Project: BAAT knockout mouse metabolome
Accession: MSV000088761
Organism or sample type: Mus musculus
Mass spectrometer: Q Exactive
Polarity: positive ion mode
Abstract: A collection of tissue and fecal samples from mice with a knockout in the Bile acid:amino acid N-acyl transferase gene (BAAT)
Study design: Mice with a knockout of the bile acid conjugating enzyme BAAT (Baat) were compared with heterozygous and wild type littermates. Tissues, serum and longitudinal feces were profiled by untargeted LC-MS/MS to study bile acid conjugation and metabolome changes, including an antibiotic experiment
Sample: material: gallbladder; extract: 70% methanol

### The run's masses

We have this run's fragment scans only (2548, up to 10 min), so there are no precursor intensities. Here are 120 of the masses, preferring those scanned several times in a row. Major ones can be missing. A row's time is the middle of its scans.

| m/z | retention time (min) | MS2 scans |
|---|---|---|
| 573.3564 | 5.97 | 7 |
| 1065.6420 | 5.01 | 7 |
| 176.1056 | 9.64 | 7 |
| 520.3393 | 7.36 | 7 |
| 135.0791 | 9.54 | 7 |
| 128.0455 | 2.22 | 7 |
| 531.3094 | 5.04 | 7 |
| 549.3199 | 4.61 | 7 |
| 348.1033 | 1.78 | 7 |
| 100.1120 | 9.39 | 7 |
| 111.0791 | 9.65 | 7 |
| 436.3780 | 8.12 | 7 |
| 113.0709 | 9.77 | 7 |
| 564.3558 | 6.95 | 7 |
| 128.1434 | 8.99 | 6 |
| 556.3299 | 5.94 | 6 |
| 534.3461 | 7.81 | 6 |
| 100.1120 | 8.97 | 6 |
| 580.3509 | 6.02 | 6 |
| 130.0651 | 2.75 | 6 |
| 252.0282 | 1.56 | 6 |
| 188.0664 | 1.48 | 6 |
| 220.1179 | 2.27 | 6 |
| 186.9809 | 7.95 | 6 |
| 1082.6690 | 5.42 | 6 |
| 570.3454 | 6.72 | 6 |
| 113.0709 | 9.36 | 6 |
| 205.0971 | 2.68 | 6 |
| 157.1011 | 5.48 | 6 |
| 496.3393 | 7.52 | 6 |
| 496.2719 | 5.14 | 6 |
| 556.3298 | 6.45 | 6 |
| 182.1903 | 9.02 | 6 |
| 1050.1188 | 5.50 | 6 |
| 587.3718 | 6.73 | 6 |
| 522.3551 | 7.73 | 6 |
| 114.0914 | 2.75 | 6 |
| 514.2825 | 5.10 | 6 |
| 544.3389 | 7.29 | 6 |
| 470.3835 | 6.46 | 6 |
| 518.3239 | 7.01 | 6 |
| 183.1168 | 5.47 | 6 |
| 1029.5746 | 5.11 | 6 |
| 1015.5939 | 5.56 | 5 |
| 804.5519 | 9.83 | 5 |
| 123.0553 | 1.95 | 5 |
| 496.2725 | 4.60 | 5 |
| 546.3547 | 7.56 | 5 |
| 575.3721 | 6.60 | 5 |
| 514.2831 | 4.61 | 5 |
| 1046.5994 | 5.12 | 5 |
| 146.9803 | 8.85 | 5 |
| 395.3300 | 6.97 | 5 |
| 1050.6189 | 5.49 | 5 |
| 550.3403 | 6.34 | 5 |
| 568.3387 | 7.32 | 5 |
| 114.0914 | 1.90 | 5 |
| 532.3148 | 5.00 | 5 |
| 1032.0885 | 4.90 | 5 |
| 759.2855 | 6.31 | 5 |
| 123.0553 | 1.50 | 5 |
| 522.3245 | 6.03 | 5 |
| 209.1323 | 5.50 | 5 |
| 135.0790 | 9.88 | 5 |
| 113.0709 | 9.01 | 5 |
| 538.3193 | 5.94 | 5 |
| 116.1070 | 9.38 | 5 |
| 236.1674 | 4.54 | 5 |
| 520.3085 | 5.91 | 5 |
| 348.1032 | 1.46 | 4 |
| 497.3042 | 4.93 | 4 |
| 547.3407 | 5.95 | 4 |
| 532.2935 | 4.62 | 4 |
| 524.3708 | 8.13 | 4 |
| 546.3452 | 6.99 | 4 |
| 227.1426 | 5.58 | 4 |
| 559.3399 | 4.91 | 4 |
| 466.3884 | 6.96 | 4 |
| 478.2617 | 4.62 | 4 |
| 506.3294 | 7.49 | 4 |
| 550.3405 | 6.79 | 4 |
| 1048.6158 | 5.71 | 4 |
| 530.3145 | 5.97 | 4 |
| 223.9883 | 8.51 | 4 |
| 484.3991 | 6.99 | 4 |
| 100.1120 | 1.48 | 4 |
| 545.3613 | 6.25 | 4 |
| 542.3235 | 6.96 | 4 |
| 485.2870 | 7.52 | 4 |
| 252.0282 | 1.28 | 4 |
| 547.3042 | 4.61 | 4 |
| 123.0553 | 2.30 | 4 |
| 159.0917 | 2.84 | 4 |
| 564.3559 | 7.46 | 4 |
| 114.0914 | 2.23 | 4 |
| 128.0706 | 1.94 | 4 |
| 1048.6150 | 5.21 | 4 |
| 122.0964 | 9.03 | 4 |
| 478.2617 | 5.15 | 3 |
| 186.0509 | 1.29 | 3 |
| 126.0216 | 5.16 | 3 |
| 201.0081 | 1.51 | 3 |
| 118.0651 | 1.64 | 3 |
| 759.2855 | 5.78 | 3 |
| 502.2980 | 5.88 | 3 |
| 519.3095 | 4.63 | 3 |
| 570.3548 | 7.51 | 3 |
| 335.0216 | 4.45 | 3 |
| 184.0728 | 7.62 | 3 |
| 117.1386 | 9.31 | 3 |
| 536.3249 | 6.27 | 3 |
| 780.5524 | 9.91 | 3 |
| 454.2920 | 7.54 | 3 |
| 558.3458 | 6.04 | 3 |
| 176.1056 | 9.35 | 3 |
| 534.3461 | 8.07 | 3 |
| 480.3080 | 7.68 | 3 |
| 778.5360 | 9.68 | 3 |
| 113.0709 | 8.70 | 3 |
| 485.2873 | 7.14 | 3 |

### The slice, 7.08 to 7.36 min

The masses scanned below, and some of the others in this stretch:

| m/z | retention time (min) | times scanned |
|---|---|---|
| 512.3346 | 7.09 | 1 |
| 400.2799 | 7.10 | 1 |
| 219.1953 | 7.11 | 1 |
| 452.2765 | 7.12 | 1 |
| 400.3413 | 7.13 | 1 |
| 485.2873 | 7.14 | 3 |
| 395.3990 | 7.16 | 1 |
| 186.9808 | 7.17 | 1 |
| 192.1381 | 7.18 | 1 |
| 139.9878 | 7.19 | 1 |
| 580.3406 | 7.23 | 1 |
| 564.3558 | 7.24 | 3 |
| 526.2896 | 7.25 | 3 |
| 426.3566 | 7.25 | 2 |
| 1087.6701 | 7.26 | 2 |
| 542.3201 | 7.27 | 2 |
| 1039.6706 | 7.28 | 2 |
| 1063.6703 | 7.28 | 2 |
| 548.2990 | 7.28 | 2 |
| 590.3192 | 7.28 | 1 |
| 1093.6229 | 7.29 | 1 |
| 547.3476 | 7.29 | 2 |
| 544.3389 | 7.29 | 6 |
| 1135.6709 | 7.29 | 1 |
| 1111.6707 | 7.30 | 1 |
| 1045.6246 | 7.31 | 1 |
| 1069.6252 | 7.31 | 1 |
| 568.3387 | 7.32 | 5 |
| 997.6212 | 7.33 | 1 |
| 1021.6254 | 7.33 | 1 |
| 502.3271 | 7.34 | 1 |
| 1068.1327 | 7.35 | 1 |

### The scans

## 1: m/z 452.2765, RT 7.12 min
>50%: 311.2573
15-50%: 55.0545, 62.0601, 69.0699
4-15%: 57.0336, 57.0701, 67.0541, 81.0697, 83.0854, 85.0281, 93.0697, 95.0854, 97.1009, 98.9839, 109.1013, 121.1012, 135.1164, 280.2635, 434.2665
Level 3: LPE 16:1 | C21H42NO7P | [M+H]+. The chain is known only by its carbons and double bonds.
Annotated peaks:
55.0545 C4H7+
57.0336 C3H5O+
57.0701 C4H9+
62.0601 C2H8NO+
67.0541 C5H7+
69.0699 C5H9+
81.0697 C6H9+
83.0854 C6H11+
85.0281 C4H5O2+
93.0697 C7H9+
95.0854 C7H11+
97.1009 C7H13+
98.9839 H4O4P+
109.1013 C8H13+
121.1012 C9H13+
135.1164 C10H15+
280.2635 C18H34NO+
311.2573 C19H35O3+
434.2665 C21H41NO6P+

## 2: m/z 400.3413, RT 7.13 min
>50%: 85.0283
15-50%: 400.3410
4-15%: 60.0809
Ion formula C23H46NO4+; adduct and structure open. Likely class: Fatty Acyls.
Annotated peaks:
60.0809 C3H10N+
85.0283 C4H5O2+
400.3410 C23H46NO4+ (precursor)

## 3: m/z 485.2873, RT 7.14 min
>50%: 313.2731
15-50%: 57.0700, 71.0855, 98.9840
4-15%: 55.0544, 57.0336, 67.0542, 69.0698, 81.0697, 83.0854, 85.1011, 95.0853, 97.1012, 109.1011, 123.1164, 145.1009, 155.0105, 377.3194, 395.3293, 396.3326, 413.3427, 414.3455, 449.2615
A weak lead: LPG 16:0, C22H45O9P, [M+H]+.
Annotated peaks:
55.0544 C4H7+
57.0336 C3H5O+
57.0700 C4H9+
67.0542 C5H7+
69.0698 C5H9+
71.0855 C5H11+
81.0697 C6H9+
83.0854 C6H11+
85.1011 C6H13+
95.0853 C7H11+
97.1012 C7H13+
98.9840 H4O4P+
109.1011 C8H13+
123.1164 C9H15+
145.1009 C11H13+
155.0105 C3H8O5P+
313.2731 C19H37O3+

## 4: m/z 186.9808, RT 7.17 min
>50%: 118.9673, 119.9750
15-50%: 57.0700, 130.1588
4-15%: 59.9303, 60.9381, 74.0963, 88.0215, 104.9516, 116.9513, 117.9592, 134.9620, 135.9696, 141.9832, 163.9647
Likely inorganic or metal-containing ion.

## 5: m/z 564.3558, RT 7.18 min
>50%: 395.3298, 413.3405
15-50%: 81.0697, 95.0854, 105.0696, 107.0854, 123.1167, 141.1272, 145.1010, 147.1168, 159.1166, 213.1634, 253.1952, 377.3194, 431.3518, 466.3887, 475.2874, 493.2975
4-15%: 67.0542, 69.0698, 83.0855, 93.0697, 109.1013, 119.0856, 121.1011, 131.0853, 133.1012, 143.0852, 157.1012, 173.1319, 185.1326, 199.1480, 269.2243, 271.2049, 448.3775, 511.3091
Likely formula C28H50O8S ([M+NH4]+, ion C28H54NO8S+). Likely class: Steroids and steroid derivatives.
Annotated peaks:
67.0542 C5H7+
69.0698 C5H9+
81.0697 C6H9+
83.0855 C6H11+
93.0697 C7H9+
95.0854 C7H11+
105.0696 C8H9+
107.0854 C8H11+
109.1013 C8H13+
119.0856 C9H11+
121.1011 C9H13+
123.1167 C9H15+
131.0853 C10H11+
133.1012 C10H13+
141.1272 C9H17O+
143.0852 C11H11+
145.1010 C11H13+
147.1168 C11H15+
157.1012 C12H13+
159.1166 C12H15+
173.1319 C13H17+
185.1326 C14H17+
199.1480 C15H19+
213.1634 C16H21+
253.1952 C19H25+
271.2049 C19H27O+
466.3887 C28H52NO4+
475.2874 C28H43O4S+
493.2975 C28H45O5S+
511.3091 C28H47O6S+
Possible structures for C28H50O8S [M+NH4]+ (probability):
CC(CCC(C)(O)C(C)(C)OS(=O)(=O)O)C1CCC2C3C(O)CC4CC(O)CCC4(C)C3CC(O)C12C (in silico) 0.13
none of these 0.87

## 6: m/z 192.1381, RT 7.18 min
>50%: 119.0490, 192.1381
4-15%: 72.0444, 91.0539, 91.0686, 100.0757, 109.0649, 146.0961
Ion formula C12H18NO+; adduct and structure open. Likely class: Benzene and substituted derivatives.
Annotated peaks:
72.0444 C3H6NO+
91.0539 C7H7+
100.0757 C5H10NO+
109.0649 C7H9O+
119.0490 C8H7O+
146.0961 C10H12N+
192.1381 C12H18NO+ (precursor)

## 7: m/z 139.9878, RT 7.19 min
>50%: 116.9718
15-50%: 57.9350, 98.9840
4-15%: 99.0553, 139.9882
Likely inorganic or metal-containing ion.

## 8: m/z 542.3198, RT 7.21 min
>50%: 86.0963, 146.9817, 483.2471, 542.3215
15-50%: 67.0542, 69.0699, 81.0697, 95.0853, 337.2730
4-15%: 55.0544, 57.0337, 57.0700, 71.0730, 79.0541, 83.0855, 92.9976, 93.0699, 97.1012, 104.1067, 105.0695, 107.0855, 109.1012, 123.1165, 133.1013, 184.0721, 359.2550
Probably LPC 18:2, C26H50NO7P, as [M+Na]+.
Annotated peaks:
55.0544 C4H7+
57.0337 C3H5O+
57.0700 C4H9+
67.0542 C5H7+
69.0699 C5H9+
79.0541 C6H7+
81.0697 C6H9+
83.0855 C6H11+
86.0963 C5H12N+
93.0699 C7H9+
95.0853 C7H11+
97.1012 C7H13+
104.1067 C5H14NO+
105.0695 C8H9+
107.0855 C8H11+
109.1012 C8H13+
123.1165 C9H15+
133.1013 C10H13+
146.9817 C2H5NaO4P+
337.2730 C21H37O3+
359.2550 C21H36NaO3+
483.2471 C23H41NaO7P+
542.3215 C26H50NNaO7P+ (precursor)

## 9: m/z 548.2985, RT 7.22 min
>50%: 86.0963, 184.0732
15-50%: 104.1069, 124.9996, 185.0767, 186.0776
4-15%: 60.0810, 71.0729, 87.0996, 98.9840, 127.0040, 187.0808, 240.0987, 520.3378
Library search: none. No confident formula. Low-mass fragments fit 104.1069 C5H14NO+, 86.0963 C5H12N+, 60.0810 C3H10N+.

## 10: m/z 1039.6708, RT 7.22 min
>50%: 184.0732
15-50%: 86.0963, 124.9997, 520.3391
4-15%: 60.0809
Elutes with scan 8, and the two masses fit one molecule, C26H50NO7P, as [M+Na]+ there and [2M+H]+ here. The ion is then C52H101N2O14P2+.
Annotated peaks:
60.0809 C3H10N+
86.0963 C5H12N+
124.9997 C2H6O4P+
184.0732 C5H15NO4P+

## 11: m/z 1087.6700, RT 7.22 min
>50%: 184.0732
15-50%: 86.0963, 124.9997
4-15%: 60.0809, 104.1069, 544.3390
Tentative composition C56H101N2O14P2+. This scan alone may not settle the call.
Annotated peaks:
60.0809 C3H10N+
86.0963 C5H12N+
104.1069 C5H14NO+
124.9997 C2H6O4P+
184.0732 C5H15NO4P+

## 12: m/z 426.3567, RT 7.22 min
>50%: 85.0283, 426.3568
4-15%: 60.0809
Ion formula C25H48NO4+; adduct and structure open. Likely class: Fatty Acyls.
Annotated peaks:
60.0809 C3H10N+
85.0283 C4H5O2+
426.3568 C25H48NO4+ (precursor)

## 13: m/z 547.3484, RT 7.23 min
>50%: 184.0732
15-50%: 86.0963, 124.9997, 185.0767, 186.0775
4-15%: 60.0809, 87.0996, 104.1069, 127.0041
Formula C27H51N2O7P ([M+H]+), rings plus double bonds: 4. No structure assigned.
Annotated peaks:
60.0809 C3H10N+
86.0963 C5H12N+
104.1069 C5H14NO+
124.9997 C2H6O4P+
184.0732 C5H15NO4P+

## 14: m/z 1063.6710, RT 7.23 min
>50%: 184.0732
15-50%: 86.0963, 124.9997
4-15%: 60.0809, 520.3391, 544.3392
A weak lead: LPC 19:3, C27H50NO7P, [2M+H]+. This ion alone may not settle the call.
Annotated peaks:
60.0809 C3H10N+
86.0963 C5H12N+
124.9997 C2H6O4P+
184.0732 C5H15NO4P+

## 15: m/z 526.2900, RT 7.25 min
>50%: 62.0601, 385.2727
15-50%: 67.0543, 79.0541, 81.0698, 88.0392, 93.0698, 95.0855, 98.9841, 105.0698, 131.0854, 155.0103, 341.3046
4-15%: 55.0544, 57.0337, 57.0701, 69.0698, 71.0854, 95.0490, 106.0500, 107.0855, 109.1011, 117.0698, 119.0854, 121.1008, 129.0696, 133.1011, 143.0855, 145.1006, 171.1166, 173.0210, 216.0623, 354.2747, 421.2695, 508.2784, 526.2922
LPE 22:6, C27H44NO7P, [M+H]+; lysophosphatidylethanolamine by its class-specific fragments. The chain is known only by its carbons and double bonds.
Annotated peaks:
55.0544 C4H7+
57.0337 C3H5O+
57.0701 C4H9+
62.0601 C2H8NO+
67.0543 C5H7+
69.0698 C5H9+
71.0854 C5H11+
79.0541 C6H7+
81.0698 C6H9+
88.0392 C3H6NO2+
93.0698 C7H9+
95.0490 C6H7O+
95.0855 C7H11+
98.9841 H4O4P+
105.0698 C8H9+
106.0500 C3H8NO3+
107.0855 C8H11+
109.1011 C8H13+
117.0698 C9H9+
119.0854 C9H11+
121.1008 C9H13+
129.0696 C10H9+
131.0854 C10H11+
133.1011 C10H13+
143.0855 C11H11+
145.1006 C11H13+
155.0103 C3H8O5P+
171.1166 C13H15+
173.0210 C3H10O6P+
216.0623 C5H15NO6P+
341.3046 C21H41O3+
385.2727 C25H37O3+
421.2695 C21H42O6P+
526.2922 C27H45NO7P+ (precursor)

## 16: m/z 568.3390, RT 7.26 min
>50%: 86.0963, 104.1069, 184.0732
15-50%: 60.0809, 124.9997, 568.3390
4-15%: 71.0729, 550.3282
lysophosphatidylcholine; LPC 22:6; C30H50NO7P; [M+H]+.
Annotated peaks:
60.0809 C3H10N+
86.0963 C5H12N+
104.1069 C5H14NO+
124.9997 C2H6O4P+
184.0732 C5H15NO4P+
550.3282 C30H49NO6P+
568.3390 C30H51NO7P+ (precursor)

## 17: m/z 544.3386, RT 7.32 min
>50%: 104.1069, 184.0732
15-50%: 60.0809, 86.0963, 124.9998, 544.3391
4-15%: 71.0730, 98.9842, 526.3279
lysophosphatidylcholine; LPC 20:4; C28H50NO7P; [M+H]+.
Annotated peaks:
60.0809 C3H10N+
86.0963 C5H12N+
98.9842 H4O4P+
104.1069 C5H14NO+
124.9998 C2H6O4P+
184.0732 C5H15NO4P+
526.3279 C28H49NO6P+
544.3391 C28H51NO7P+ (precursor)

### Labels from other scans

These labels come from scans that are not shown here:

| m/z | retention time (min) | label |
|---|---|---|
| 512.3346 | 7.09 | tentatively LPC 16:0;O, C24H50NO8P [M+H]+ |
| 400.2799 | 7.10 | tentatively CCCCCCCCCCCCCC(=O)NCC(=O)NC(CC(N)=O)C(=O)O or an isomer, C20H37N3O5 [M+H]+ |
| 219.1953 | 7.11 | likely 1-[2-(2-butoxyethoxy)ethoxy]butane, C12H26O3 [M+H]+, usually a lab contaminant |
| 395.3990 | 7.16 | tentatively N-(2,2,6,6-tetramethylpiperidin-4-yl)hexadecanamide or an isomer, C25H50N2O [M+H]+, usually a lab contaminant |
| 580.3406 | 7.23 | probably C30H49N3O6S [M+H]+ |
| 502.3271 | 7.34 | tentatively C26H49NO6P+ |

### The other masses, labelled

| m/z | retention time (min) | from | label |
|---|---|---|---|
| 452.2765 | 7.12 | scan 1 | LPE 16:1, C21H42NO7P [M+H]+ |
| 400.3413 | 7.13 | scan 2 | C23H46NO4+ |
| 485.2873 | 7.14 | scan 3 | tentatively LPG 16:0, C22H45O9P [M+H]+ |
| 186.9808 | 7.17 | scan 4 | probably an inorganic or metal-containing ion |
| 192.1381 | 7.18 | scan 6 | C12H18NO+ |
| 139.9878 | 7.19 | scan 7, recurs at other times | probably an inorganic or metal-containing ion (perhaps background, or a peak's tail) |
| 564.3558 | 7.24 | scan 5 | probably C28H50O8S [M+NH4]+ |
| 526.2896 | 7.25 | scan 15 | LPE 22:6, C27H44NO7P [M+H]+ |
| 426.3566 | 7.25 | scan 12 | C25H48NO4+ |
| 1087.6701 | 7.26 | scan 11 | tentatively C56H101N2O14P2+ |
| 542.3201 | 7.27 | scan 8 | likely LPC 18:2, C26H50NO7P [M+Na]+ |
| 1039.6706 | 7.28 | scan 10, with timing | probably [2M+H]+ of the molecule that gives 542.3201 (likely LPC 18:2) |
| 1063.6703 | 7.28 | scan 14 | tentatively LPC 19:3, C27H50NO7P [2M+H]+ |
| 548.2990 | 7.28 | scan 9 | unknown |
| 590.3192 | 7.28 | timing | probably [M+Na]+ of the molecule that gives 568.3387 (LPC 22:6) |
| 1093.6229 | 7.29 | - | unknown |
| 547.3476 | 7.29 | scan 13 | probably C27H51N2O7P [M+H]+ |
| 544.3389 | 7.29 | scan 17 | LPC 20:4, C28H50NO7P [M+H]+ |
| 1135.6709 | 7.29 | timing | probably [2M+H]+ of the molecule that gives 568.3387 (LPC 22:6) |
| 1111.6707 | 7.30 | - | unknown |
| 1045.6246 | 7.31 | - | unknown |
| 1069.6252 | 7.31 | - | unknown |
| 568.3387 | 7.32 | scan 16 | LPC 22:6, C30H50NO7P [M+H]+ |
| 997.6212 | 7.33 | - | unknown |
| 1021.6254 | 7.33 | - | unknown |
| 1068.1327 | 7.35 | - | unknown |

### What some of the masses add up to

- At 7.27 min, 2 masses probably come from one molecule, likely LPC 18:2 (C26H50NO7P): 542.3201 [M+Na]+ and 1039.6706 [2M+H]+.
- At 7.32 min, 3 masses probably come from one molecule, LPC 22:6 (C30H50NO7P): 568.3387 [M+H]+, 590.3192 [M+Na]+ and 1135.6709 [2M+H]+.